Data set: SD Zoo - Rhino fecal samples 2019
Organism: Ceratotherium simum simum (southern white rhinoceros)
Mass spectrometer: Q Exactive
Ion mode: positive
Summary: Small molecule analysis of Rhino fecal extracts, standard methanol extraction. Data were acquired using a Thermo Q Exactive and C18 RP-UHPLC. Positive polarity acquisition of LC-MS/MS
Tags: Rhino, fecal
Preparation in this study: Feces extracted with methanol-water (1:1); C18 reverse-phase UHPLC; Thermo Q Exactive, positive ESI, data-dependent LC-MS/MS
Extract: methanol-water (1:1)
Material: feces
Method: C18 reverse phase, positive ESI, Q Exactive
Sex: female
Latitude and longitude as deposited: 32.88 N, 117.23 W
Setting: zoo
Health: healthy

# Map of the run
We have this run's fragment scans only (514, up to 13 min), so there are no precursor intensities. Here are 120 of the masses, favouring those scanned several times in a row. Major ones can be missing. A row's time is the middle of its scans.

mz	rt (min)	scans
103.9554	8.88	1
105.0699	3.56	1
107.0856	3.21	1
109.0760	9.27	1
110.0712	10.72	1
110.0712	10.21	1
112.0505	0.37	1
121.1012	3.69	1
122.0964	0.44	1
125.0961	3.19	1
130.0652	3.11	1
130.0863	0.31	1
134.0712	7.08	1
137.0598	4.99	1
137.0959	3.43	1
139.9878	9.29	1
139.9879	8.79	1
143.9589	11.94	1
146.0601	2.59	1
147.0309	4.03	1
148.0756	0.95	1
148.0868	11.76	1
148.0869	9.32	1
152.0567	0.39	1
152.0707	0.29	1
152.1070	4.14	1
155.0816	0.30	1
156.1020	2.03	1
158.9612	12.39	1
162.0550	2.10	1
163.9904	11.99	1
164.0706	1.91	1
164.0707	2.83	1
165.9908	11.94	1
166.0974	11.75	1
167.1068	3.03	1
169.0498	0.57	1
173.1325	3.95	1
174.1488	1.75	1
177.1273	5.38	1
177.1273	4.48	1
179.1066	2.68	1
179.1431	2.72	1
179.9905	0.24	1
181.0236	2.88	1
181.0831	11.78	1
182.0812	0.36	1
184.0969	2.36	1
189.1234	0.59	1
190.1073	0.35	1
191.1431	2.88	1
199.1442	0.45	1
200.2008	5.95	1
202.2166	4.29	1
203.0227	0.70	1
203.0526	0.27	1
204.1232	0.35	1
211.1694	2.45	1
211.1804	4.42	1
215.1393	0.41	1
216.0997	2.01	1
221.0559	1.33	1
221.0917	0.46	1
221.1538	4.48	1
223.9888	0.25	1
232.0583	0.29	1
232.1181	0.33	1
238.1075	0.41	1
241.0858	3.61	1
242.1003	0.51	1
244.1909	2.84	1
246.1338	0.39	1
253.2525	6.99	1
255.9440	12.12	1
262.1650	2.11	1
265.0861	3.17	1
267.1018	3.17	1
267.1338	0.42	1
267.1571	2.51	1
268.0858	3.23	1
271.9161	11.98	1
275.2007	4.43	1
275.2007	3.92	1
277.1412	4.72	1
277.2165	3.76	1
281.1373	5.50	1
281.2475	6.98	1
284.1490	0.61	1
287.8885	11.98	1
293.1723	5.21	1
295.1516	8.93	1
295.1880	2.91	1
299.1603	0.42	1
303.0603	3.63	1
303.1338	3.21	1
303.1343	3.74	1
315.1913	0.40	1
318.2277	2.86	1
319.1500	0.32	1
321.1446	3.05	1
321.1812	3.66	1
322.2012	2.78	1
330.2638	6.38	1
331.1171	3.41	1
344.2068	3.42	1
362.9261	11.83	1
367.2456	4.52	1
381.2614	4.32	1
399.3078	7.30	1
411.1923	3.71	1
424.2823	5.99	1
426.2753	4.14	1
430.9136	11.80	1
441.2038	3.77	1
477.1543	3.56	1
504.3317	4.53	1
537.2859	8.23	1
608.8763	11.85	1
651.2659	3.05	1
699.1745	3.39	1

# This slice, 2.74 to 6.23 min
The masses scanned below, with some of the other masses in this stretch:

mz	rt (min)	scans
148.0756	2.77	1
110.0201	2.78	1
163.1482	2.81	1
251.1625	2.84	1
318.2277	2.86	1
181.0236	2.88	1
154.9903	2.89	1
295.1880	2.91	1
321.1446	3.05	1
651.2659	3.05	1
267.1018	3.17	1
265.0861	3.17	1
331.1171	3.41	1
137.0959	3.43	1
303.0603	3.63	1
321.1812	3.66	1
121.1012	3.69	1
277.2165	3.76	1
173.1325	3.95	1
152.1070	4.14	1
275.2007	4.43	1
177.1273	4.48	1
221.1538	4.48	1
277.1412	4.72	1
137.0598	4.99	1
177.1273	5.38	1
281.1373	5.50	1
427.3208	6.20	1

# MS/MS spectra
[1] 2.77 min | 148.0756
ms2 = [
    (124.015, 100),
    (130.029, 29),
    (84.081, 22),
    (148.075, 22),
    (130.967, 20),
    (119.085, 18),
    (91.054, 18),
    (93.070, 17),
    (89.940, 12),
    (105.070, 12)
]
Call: Best ion formula, uncertain: C9H10NO+. Some main peaks are unassigned, so the spectrum may be mixed.

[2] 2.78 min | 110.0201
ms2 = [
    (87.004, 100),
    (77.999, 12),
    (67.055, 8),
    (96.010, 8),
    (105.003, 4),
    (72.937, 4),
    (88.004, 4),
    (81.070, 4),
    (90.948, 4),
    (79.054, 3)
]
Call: Likely inorganic or metal-containing ion. A better scan would help confirm this. Confidence 0.90.

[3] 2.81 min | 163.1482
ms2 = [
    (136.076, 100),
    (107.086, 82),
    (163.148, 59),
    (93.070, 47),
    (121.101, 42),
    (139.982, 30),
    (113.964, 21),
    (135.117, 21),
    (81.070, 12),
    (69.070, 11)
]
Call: Ion formula C12H19+; adduct and structure open. Confidence 1.00.
Peaks:
69.070: C5H9+
81.070: C6H9+
93.070: C7H9+
107.086: C8H11+
121.101: C9H13+
135.117: C10H15+
163.148: C12H19+ precursor

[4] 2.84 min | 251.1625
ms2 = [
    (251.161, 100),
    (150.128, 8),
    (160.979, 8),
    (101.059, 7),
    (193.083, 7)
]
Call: Best ion formula, uncertain: C13H24NaO3+. A better scan would help confirm this.

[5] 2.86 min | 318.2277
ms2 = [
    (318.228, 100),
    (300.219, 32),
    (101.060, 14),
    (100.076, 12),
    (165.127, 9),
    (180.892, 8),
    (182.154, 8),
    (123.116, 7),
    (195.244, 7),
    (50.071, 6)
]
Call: Best ion formula, uncertain: C16H32NO5+.

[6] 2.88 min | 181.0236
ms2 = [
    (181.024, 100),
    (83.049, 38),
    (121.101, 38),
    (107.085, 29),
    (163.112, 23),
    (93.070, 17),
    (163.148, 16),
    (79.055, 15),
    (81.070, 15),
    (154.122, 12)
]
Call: Not annotated.

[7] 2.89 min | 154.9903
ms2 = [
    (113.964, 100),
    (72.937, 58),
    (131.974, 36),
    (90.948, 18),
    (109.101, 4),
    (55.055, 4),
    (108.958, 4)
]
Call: Likely inorganic or metal-containing ion. Confidence 0.80.

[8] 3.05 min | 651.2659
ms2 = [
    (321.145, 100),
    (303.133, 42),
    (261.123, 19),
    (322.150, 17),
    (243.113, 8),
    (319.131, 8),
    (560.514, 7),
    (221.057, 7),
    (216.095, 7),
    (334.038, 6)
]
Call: Best ion formula, uncertain: C33H39N4O10+. Confidence 0.64.
Peaks:
243.113: C14H15N2O2+
261.123: C14H17N2O3+
303.133: C16H19N2O4+
321.145: C16H21N2O5+

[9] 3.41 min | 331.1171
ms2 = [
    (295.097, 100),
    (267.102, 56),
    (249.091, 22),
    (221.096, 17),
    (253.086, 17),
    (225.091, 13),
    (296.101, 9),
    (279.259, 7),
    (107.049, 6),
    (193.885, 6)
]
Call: Likely formula C18H18O6 ([M+H]+, ion C18H19O6+). Confidence 0.89.
Candidates for C18H18O6 [M+H]+, with the chance of each:
O=C(O)CCc1ccc(O)c(-c2cc(CCC(=O)O)ccc2O)c1: 26%
O=C(O)CCc1ccc(Oc2cc(CCC(=O)O)ccc2O)cc1: 8%
not listed: 66%
Peaks:
107.049: C7H7O+
221.096: C16H13O+
225.091: C15H13O2+
249.091: C17H13O2+
253.086: C16H13O3+
267.102: C17H15O3+
295.097: C18H15O4+

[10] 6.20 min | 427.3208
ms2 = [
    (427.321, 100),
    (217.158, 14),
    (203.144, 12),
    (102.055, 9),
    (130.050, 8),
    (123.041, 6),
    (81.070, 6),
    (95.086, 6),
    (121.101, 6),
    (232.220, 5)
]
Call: Best ion formula, uncertain: C28H43O3+.

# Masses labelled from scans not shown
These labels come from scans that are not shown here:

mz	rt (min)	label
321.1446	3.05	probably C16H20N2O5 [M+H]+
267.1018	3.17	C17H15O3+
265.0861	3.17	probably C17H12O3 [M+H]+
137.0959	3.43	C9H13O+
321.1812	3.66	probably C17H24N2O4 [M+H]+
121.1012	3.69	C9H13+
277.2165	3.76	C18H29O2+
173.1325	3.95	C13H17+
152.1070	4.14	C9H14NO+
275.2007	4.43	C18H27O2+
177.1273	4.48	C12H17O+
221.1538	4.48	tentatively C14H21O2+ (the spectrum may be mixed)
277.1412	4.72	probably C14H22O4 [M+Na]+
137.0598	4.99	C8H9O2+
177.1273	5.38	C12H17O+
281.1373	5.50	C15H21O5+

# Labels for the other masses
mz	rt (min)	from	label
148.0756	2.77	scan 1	tentatively C9H10NO+ (the spectrum may be mixed)
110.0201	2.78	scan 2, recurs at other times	probably an inorganic or metal-containing ion (perhaps background, or a peak's tail)
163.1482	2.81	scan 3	C12H19+
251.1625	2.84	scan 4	tentatively C13H24NaO3+
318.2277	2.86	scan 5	tentatively C16H32NO5+
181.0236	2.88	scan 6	no label
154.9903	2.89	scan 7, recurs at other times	probably an inorganic or metal-containing ion (perhaps background, or a peak's tail)
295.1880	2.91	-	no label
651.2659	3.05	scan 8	tentatively C33H39N4O10+
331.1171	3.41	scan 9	probably C18H18O6 [M+H]+
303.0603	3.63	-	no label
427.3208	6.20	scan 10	tentatively C28H43O3+